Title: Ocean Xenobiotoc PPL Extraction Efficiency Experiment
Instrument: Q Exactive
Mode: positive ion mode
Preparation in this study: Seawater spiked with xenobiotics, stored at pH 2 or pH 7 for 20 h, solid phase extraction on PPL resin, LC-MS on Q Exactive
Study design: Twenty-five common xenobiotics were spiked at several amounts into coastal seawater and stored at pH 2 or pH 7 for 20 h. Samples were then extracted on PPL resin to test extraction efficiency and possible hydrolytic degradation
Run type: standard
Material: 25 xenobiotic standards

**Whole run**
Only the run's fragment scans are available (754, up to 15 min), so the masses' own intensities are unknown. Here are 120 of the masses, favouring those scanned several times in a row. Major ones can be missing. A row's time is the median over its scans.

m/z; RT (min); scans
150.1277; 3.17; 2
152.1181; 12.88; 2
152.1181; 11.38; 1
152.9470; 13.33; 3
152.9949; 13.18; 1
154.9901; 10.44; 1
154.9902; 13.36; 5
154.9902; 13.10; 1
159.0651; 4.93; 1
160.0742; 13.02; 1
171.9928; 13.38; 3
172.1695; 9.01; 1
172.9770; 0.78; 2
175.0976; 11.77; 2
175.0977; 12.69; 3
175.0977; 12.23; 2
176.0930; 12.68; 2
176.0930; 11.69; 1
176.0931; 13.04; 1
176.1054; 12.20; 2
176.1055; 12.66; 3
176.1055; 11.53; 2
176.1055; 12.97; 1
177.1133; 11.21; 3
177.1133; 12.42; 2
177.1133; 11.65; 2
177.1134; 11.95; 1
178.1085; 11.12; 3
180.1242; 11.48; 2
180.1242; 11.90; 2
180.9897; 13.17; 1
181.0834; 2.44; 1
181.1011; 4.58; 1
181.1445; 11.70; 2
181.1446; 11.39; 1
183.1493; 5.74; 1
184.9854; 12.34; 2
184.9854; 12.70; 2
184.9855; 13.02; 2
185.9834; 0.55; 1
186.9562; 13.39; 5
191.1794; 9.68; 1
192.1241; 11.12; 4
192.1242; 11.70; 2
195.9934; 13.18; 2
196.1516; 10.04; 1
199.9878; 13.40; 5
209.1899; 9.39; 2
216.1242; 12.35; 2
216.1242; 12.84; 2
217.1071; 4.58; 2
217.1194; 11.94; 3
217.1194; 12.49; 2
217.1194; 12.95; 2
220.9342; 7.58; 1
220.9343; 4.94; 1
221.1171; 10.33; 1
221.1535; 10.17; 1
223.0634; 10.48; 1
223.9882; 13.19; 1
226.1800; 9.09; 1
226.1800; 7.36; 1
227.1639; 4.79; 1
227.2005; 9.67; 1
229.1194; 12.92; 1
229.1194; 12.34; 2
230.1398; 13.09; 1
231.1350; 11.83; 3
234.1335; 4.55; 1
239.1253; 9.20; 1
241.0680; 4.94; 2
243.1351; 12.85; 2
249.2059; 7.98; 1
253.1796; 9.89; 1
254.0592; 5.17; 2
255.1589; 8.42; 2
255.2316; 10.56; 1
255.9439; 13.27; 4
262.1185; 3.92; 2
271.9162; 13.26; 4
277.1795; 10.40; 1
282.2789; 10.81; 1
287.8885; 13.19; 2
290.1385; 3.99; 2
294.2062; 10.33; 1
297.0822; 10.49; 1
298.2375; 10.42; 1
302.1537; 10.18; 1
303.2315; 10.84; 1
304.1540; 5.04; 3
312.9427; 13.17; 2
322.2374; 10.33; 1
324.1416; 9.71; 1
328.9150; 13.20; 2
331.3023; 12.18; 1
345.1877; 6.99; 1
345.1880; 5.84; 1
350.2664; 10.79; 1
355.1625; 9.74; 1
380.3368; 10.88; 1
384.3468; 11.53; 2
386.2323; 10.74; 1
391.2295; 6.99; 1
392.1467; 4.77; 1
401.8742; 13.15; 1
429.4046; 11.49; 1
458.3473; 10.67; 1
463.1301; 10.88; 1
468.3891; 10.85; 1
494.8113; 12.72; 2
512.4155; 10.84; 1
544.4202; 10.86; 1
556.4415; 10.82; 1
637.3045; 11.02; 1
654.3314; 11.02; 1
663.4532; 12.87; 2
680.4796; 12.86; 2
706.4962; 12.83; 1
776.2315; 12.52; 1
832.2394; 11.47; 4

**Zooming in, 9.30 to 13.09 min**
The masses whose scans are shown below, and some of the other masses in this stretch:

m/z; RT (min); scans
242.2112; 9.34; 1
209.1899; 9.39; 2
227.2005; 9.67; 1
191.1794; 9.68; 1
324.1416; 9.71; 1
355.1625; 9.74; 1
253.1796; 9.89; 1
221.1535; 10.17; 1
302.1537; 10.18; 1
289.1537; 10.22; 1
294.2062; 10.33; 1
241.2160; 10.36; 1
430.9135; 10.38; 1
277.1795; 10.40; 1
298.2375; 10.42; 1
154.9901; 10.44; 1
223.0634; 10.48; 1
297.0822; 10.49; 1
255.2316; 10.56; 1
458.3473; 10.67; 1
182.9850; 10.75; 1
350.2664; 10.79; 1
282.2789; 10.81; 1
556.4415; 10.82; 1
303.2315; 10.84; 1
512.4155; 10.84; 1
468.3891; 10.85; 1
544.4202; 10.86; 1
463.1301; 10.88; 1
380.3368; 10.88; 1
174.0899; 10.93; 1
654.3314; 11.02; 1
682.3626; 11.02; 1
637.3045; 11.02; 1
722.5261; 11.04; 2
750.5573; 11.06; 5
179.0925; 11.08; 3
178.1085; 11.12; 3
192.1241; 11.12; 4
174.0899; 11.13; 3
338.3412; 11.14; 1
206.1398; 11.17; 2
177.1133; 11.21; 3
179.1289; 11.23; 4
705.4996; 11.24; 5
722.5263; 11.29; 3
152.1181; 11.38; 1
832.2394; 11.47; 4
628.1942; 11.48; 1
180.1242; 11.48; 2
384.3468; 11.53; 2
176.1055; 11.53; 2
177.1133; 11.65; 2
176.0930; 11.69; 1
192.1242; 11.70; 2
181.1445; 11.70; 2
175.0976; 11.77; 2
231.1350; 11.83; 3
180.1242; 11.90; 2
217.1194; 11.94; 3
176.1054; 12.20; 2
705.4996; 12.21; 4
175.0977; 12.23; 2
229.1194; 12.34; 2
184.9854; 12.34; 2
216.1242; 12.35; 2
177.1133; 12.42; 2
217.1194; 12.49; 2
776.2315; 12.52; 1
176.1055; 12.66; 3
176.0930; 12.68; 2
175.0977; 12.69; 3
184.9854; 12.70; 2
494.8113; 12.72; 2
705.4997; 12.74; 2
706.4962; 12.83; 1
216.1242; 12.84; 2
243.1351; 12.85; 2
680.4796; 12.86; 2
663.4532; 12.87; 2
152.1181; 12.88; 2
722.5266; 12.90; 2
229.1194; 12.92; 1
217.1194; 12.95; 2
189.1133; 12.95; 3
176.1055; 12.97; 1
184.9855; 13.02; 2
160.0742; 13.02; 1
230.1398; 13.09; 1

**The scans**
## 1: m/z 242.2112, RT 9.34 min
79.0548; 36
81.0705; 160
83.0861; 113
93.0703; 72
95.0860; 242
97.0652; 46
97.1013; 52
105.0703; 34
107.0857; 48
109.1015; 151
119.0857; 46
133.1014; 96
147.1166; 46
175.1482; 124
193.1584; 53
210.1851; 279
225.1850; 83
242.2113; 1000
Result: [M+H]+ of C14H27NO2; a weak lead is methyl (Z)-13-aminotridec-8-enoate, COC(=O)CCCCCCC=CCCCCN or something close to it. Confidence 0.55.
Peaks: 242.2113 C14H28NO2+ (precursor) | 225.1850 C14H25O2+ loss of NH3 | 210.1851 C13H24NO+ loss of CH4O | 193.1584 C13H21O+ | 175.1482 C13H19+ | 147.1166 C11H15+ | 133.1014 C10H13+ | 119.0857 C9H11+ | 109.1015 C8H13+ | 107.0857 C8H11+ | 105.0703 C8H9+ | 97.1013 C7H13+ | 97.0652 C6H9O+ | 95.0860 C7H11+ | 93.0703 C7H9+ | 83.0861 C6H11+ | 81.0705 C6H9+ | 79.0548 C6H7+

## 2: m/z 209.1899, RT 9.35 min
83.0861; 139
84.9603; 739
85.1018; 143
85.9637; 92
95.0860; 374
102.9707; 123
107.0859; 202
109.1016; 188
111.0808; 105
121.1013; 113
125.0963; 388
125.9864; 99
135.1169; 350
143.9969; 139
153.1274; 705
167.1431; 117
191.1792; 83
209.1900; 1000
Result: Ion formula C14H25O+; adduct and structure open. Confidence 0.97.
Peaks: 209.1900 C14H25O+ (precursor) | 191.1792 C14H23+ loss of H2O | 167.1431 C11H19O+ loss of C3H6 | 153.1274 C10H17O+ loss of C4H8 | 135.1169 C10H15+ loss of C4H10O | 125.0963 C8H13O+ loss of C6H12 | 121.1013 C9H13+ loss of C5H12O | 111.0808 C7H11O+ loss of C7H14 | 109.1016 C8H13+ | 107.0859 C8H11+ | 95.0860 C7H11+ | 85.1018 C6H13+ | 83.0861 C6H11+

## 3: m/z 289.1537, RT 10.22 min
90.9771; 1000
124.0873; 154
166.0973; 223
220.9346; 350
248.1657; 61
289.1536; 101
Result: Tentative composition C12H27NaO4P+. This scan alone may not settle the call. Much of the strong signal is not assigned to this ion.

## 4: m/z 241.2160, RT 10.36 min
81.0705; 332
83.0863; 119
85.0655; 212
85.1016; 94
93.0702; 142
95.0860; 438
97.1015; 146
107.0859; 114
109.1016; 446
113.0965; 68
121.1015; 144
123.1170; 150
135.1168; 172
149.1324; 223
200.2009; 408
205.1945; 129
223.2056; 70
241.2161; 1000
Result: C15H29O2+; most likely C15H28O2 as [M+H]+. No structure assigned. Confidence 0.88.
Peaks: 241.2161 C15H29O2+ (precursor) | 223.2056 C15H27O+ loss of H2O | 123.1170 C9H15+ | 121.1015 C9H13+ | 113.0965 C7H13O+ | 109.1016 C8H13+ | 107.0859 C8H11+ | 97.1015 C7H13+ | 95.0860 C7H11+ | 93.0702 C7H9+ | 85.1016 C6H13+ | 85.0655 C5H9O+ | 83.0863 C6H11+ | 81.0705 C6H9+

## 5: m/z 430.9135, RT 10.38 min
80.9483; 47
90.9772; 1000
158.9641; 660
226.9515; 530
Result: Reads as salt cluster ion. Confidence 0.84.

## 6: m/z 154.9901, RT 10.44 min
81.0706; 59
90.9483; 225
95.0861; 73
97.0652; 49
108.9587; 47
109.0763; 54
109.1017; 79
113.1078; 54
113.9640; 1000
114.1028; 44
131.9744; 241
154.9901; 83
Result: Reads as iron adduct ion (FeC4H7N2O+). Confidence 0.92.

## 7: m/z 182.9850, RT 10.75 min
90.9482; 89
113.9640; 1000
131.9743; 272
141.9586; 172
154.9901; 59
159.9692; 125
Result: Reads as inorganic or metal-containing ion. Confidence 0.80.

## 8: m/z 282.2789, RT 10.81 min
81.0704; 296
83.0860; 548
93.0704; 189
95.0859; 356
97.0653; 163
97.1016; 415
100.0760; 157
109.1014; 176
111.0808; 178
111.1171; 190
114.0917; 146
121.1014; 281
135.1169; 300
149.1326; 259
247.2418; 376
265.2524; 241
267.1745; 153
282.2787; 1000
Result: A weak lead: FA 18:1 amide, C18H35NO, [M+H]+. Confidence 0.63.
Peaks: 282.2787 C18H36NO+ (precursor) | 265.2524 C18H33O+ loss of NH3 | 247.2418 C18H31+ loss of H2O + NH3 | 149.1326 C11H17+ | 135.1169 C10H15+ | 121.1014 C9H13+ | 114.0917 C6H12NO+ | 111.1171 C8H15+ | 111.0808 C7H11O+ | 109.1014 C8H13+ | 100.0760 C5H10NO+ | 97.1016 C7H13+ | 97.0653 C6H9O+ | 95.0859 C7H11+ | 93.0704 C7H9+ | 83.0860 C6H11+ | 81.0704 C6H9+

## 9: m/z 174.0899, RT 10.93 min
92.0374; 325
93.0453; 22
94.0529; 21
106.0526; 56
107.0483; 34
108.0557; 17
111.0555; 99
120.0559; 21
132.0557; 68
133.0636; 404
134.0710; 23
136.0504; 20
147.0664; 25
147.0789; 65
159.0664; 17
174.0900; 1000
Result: Precursor loses HCN to 147.0789. Small ions: 132.0557 C7H6N3+, 120.0559 C6H6N3+. No confident formula. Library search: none.

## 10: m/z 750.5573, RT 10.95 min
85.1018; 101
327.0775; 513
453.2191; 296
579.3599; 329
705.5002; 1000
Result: Small ions: 85.1018 C6H13+. Ranked ion formulas (unconfirmed): C49H72N3O3+ 0.12. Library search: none.

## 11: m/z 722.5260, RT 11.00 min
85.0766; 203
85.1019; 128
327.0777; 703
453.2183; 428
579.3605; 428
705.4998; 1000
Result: Tentative composition C45H73NO4P+.

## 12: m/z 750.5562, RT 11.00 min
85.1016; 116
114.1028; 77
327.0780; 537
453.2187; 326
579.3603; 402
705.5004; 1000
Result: Precursor loses C2H7N to 705.5004. Small ions: 114.1028 C5H12N3+, 85.1016 C6H13+. Ranked ion formulas (unconfirmed): C49H72N3O3+ 0.44. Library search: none.

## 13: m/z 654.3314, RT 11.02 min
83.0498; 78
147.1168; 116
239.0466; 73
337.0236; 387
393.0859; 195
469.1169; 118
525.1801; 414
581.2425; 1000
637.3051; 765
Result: Tentative composition C33H54NO8P2+.

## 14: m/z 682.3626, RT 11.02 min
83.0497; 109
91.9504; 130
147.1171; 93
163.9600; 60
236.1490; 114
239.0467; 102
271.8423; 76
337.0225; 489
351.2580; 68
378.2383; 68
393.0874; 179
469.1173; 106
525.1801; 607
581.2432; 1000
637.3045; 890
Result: Small ions: 147.1171 C11H15+, 83.0497 C5H7O+. No confident formula. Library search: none.

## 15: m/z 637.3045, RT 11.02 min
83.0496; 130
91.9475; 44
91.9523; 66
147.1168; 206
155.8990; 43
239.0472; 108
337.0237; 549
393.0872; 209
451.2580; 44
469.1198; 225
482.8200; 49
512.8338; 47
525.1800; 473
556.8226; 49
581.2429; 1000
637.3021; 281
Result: [M+H]+ of C33H50O8P2; best candidate, uncertain: CC(C)(C)c1ccc(OP2(=O)OCC3(CO2)COP(=O)(Oc2ccc(C(C)(C)C)cc2C(C)(C)C)OC3)c(C(C)(C)C)c1. Confidence 0.64.
Candidates for C33H50O8P2 [M+H]+, with the chance of each: 0.64 CC(C)(C)c1ccc(OP2(=O)OCC3(CO2)COP(=O)(Oc2ccc(C(C)(C)C)cc2C(C)(C)C)OC3)c(C(C)(C)C)c1 | 0.36 something else
Peaks: 637.3021 C33H51O8P2+ (precursor) | 581.2429 C29H43O8P2+ loss of C4H8 | 469.1198 C21H27O8P2+ | 393.0872 C15H23O8P2+ | 337.0237 C11H15O8P2+ | 239.0472 C11H12O4P+ | 147.1168 C11H15+ | 83.0496 C5H7O+

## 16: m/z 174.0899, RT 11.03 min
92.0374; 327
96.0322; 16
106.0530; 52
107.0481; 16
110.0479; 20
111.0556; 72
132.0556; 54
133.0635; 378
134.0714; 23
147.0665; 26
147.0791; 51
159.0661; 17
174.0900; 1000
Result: Precursor loses HCN to 147.0791. Small ions: 147.0665 C7H7N4+, 134.0714 C7H8N3+, 132.0556 C7H6N3+. No confident formula. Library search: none.

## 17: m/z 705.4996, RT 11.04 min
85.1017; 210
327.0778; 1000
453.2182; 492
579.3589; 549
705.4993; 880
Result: Tentative composition C45H70O4P+.

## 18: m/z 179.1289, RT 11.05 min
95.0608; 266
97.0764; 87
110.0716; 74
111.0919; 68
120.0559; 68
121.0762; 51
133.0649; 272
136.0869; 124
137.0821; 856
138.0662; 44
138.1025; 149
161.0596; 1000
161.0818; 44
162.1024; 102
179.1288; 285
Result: Ion formula C9H15N4+; adduct and structure open. This scan alone may not settle the call. Confidence 0.97.
Peaks: 179.1288 C9H15N4+ (precursor) | 162.1024 C9H12N3+ loss of NH3 | 138.1025 C7H12N3+ loss of C2H3N | 137.0821 C6H9N4+ loss of C3H6 | 136.0869 C7H10N3+ loss of C2H5N | 121.0762 C7H9N2+ loss of C2H6N2 | 120.0559 C6H6N3+ loss of C3H9N | 111.0919 C6H11N2+ loss of C3H4N2 | 110.0716 C5H8N3+ loss of C4H7N | 97.0764 C5H9N2+ loss of C4H6N2 | 95.0608 C5H7N2+ loss of C4H8N2

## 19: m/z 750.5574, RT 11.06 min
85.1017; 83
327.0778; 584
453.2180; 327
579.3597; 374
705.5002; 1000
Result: Small ions: 85.1017 C6H13+. Ranked ion formulas (unconfirmed): C49H72N3O3+ 0.10. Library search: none.

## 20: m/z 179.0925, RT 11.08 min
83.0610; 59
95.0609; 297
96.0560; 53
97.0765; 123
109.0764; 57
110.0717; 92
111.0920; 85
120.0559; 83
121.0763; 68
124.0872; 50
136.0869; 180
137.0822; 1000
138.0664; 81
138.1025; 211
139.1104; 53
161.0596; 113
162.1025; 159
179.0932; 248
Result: C8H11N4O+; most likely C8H10N4O as [M+H]+. No structure assigned. Confidence 0.86.
Peaks: 179.0932 C8H11N4O+ (precursor) | 161.0596 C8H7N3O+• | 138.0664 C6H8N3O+ loss of C2H3N | 137.0822 C6H9N4+ loss of C2H2O | 136.0869 C7H10N3+ loss of HNCO | 124.0872 C6H10N3+ loss of C2HNO | 121.0763 C7H9N2+ loss of CH2N2O | 120.0559 C6H6N3+ loss of C2H5NO | 111.0920 C6H11N2+ loss of C2N2O | 110.0717 C5H8N3+ loss of C3H3NO | 109.0764 C6H9N2+ loss of C2H2N2O | 97.0765 C5H9N2+ loss of C3H2N2O | 96.0560 C4H6N3+ loss of C4H5NO | 95.0609 C5H7N2+ loss of C3H4N2O | 83.0610 C4H7N2+ loss of C4H4N2O

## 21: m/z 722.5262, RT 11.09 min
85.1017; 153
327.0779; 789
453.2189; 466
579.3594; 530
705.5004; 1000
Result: Tentative composition C45H73NO4P+.

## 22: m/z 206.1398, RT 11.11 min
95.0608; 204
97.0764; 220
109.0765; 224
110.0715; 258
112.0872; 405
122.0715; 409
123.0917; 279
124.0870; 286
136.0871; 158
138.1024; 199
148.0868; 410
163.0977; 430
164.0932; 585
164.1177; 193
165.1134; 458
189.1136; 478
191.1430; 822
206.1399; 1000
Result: Ion formula C10H16N5+; adduct and structure open. Confidence 0.97.
Peaks: 206.1399 C10H16N5+ (precursor) | 189.1136 C10H13N4+ loss of NH3 | 165.1134 C8H13N4+ loss of C2H3N | 164.1177 C9H14N3+ loss of CH2N2 | 164.0932 C7H10N5+ loss of C3H6 | 163.0977 C8H11N4+ loss of C2H5N | 148.0868 C8H10N3+ loss of C2H6N2 | 138.1024 C7H12N3+ loss of C3H4N2 | 136.0871 C7H10N3+ loss of C3H6N2 | 124.0870 C6H10N3+ loss of C4H6N2 | 123.0917 C7H11N2+ loss of C3H5N3 | 122.0715 C6H8N3+ loss of C4H8N2 | 112.0872 C5H10N3+ loss of C5H6N2 | 110.0715 C5H8N3+ loss of C5H8N2 | 109.0765 C6H9N2+ loss of C4H7N3 | 97.0764 C5H9N2+ | 95.0608 C5H7N2+

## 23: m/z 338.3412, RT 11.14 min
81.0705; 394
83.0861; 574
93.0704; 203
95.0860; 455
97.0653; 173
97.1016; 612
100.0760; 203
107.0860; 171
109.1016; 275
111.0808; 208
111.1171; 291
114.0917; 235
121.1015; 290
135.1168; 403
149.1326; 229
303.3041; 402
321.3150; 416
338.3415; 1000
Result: C22H44NO+; most likely C22H43NO as [M+H]+. No structure assigned. Confidence 0.98.
Peaks: 338.3415 C22H44NO+ (precursor) | 149.1326 C11H17+ | 135.1168 C10H15+ | 121.1015 C9H13+ | 114.0917 C6H12NO+ | 111.1171 C8H15+ | 111.0808 C7H11O+ | 109.1016 C8H13+ | 107.0860 C8H11+ | 100.0760 C5H10NO+ | 97.1016 C7H13+ | 97.0653 C6H9O+ | 95.0860 C7H11+ | 93.0704 C7H9+ | 83.0861 C6H11+ | 81.0705 C6H9+

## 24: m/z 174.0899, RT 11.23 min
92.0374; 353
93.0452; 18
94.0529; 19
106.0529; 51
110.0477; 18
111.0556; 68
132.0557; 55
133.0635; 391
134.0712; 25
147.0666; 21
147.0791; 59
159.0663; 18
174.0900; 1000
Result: Precursor loses HCN to 147.0791. Small ions: 147.0666 C7H7N4+, 134.0712 C7H8N3+, 132.0557 C7H6N3+. No confident formula. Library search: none.

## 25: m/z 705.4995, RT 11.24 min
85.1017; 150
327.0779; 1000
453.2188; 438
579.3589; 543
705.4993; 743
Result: Tentative composition C45H70O4P+.

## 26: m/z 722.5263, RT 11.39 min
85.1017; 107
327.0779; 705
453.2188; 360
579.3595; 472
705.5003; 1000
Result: Tentative composition C45H73NO4P+.

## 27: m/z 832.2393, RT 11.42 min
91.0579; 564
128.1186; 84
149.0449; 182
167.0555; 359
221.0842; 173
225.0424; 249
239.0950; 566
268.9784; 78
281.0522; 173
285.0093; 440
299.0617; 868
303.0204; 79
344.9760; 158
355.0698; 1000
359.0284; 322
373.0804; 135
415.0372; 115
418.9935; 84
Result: Small ions: 149.0449 C5H9O5+, 128.1186 C6H14N3+. No confident formula. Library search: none.

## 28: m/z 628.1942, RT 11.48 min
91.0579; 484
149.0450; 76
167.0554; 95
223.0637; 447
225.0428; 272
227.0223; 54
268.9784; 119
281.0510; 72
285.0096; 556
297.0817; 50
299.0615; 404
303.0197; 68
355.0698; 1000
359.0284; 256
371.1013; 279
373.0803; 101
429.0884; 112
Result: Reads as siloxane background ion. Confidence 0.95.

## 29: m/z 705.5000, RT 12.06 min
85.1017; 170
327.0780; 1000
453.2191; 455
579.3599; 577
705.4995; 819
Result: Tentative composition C45H70O4P+. Confidence 0.67.
Candidates for C45H69O4P [M+H]+, with the chance of each: 0.09 tris(2-nonylphenyl) phosphate, CCCCCCCCCc1ccccc1OP(=O)(Oc1ccccc1CCCCCCCCC)Oc1ccccc1CCCCCCCCC | 0.07 tris[2-(7-methyloctyl)phenyl] phosphate, CC(C)CCCCCCc1ccccc1OP(=O)(Oc1ccccc1CCCCCCC(C)C)Oc1ccccc1CCCCCCC(C)C | 0.07 tris(4-nonylphenyl) phosphate, CCCCCCCCCc1ccc(OP(=O)(Oc2ccc(CCCCCCCCC)cc2)Oc2ccc(CCCCCCCCC)cc2)cc1 | 0.04 CCCCCCC(C)(C)c1ccc(OP(=O)(Oc2ccc(C(C)(C)CCCCCC)cc2)Oc2ccc(C(C)(C)CCCCCC)cc2)cc1 (in silico) | 0.73 something else
Peaks: 705.4995 C45H70O4P+ (precursor) | 579.3599 C36H52O4P+ | 453.2191 C27H34O4P+ | 85.1017 C6H13+

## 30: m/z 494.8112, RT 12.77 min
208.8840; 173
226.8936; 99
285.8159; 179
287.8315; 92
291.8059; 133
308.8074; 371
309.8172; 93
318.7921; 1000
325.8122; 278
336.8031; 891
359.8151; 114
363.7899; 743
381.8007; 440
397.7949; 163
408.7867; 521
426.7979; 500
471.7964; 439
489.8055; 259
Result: Reads as inorganic or metal-containing ion. Confidence 0.80.

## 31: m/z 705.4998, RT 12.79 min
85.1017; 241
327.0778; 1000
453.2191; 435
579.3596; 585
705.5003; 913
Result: Tentative composition C45H70O4P+.

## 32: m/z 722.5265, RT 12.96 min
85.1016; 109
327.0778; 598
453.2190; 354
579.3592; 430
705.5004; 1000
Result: Tentative composition C45H73NO4P+.

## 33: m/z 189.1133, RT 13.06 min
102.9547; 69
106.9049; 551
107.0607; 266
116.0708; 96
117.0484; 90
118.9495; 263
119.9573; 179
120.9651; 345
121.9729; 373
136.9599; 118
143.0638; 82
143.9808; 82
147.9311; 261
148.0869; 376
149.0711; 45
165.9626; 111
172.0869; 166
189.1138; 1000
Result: Ion formula C10H13N4+; adduct and structure open.

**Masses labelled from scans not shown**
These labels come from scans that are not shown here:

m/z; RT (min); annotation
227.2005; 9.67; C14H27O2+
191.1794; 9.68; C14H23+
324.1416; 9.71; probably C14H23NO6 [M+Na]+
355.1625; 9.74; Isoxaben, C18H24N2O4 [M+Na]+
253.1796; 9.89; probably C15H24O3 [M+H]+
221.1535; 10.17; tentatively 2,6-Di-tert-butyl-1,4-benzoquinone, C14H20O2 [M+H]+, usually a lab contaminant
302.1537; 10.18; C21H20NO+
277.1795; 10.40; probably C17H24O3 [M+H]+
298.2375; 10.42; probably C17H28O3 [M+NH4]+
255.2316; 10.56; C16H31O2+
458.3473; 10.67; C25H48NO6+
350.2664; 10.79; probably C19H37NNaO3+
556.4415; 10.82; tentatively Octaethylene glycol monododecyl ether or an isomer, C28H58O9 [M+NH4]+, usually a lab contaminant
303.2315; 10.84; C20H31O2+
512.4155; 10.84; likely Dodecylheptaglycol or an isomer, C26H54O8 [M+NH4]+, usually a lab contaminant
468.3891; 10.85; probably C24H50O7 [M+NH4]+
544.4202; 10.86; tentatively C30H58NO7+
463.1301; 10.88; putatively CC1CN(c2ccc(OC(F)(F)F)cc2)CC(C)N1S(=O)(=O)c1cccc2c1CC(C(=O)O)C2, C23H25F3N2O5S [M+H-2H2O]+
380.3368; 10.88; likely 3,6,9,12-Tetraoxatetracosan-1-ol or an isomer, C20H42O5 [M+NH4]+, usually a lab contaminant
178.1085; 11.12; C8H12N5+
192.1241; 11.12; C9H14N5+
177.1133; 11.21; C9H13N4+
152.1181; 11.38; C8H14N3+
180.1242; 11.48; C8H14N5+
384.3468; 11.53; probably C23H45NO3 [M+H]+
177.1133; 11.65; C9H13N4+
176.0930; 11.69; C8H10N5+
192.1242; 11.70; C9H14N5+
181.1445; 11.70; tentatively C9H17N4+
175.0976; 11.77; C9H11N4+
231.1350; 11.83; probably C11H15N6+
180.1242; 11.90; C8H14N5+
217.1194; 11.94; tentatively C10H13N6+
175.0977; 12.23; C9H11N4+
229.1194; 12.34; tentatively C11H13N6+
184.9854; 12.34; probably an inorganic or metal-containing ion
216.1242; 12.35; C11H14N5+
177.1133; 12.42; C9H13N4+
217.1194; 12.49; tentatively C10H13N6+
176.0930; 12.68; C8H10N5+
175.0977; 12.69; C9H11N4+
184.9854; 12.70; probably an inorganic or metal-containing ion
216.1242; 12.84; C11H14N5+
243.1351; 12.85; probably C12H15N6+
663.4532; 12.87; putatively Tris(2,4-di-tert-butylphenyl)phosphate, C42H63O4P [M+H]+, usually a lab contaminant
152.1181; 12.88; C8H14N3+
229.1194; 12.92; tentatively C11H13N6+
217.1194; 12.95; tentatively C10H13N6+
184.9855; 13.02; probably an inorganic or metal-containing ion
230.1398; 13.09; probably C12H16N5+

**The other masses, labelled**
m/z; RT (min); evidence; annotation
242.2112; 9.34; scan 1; tentatively methyl (Z)-13-aminotridec-8-enoate or an isomer, C14H27NO2 [M+H]+
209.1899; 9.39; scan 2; C14H25O+
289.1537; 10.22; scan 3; tentatively C12H27NaO4P+ (the spectrum may be mixed)
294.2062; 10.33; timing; probably [M+NH4]+ of the molecule that gives 277.1795 (C17H24O3)
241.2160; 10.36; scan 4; probably C15H28O2 [M+H]+
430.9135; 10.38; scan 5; probably a salt cluster ion
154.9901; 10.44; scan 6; probably an iron adduct ion
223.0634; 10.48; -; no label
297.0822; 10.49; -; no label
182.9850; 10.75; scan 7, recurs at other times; probably an inorganic or metal-containing ion (perhaps background, or a peak's tail)
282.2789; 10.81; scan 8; tentatively FA 18:1 amide, C18H35NO [M+H]+, usually a lab contaminant
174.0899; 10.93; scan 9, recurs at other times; no label (perhaps background, or a peak's tail)
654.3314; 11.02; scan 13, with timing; probably [M+NH4]+ of the molecule that gives 637.3045 (C33H50O8P2), usually a lab contaminant
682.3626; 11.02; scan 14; no label
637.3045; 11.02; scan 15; tentatively CC(C)(C)c1ccc(OP2(=O)OCC3(CO2)COP(=O)(Oc2ccc(C(C)(C)C)cc2C(C)(C)C)OC3)c(C(C)(C)C)c1, C33H50O8P2 [M+H]+, usually a lab contaminant
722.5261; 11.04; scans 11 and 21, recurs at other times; tentatively C45H73NO4P+ (perhaps background, or a peak's tail)
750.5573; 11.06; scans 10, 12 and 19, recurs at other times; no label (perhaps background, or a peak's tail)
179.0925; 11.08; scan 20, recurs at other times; probably C8H10N4O [M+H]+ (perhaps background, or a peak's tail)
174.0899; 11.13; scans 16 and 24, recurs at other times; no label (perhaps background, or a peak's tail)
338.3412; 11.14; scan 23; probably C22H43NO [M+H]+
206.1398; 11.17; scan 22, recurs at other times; C10H16N5+ (perhaps background, or a peak's tail)
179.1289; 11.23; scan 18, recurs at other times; probably C9H15N4+ (perhaps background, or a peak's tail)
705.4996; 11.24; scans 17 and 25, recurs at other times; tentatively C45H70O4P+ (perhaps background, or a peak's tail)
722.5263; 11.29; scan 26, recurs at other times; tentatively C45H73NO4P+ (perhaps background, or a peak's tail)
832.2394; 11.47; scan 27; no label
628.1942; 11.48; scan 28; probably a siloxane background ion
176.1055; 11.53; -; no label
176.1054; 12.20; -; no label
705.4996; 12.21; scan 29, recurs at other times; tentatively C45H70O4P+ (perhaps background, or a peak's tail)
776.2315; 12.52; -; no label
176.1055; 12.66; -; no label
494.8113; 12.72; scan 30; probably an inorganic or metal-containing ion
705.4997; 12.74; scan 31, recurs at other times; tentatively C45H70O4P+ (perhaps background, or a peak's tail)
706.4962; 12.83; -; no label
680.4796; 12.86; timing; probably [M+NH4]+ of the molecule that gives 663.4532 (putatively Tris(2,4-di-tert-butylphenyl)phosphate), usually a lab contaminant
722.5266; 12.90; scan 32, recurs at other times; tentatively C45H73NO4P+ (perhaps background, or a peak's tail)
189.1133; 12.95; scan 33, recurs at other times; probably C10H13N4+ (perhaps background, or a peak's tail)
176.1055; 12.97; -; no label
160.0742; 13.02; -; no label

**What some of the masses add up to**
- At 10.40 min, 2 masses probably come from one molecule, C17H24O3: 277.1795 [M+H]+ and 294.2062 [M+NH4]+.
- At 11.02 min, 2 masses probably come from one molecule, tentatively CC(C)(C)c1ccc(OP2(=O)OCC3(CO2)COP(=O)(Oc2ccc(C(C)(C)C)cc2C(C)(C)C)OC3)c(C(C)(C)C)c1 (C33H50O8P2), usually a lab contaminant: 637.3045 [M+H]+ and 654.3314 [M+NH4]+.
- At 12.87 min, 2 masses probably come from one molecule, putatively Tris(2,4-di-tert-butylphenyl)phosphate (C42H63O4P), usually a lab contaminant: 663.4532 [M+H]+ and 680.4796 [M+NH4]+.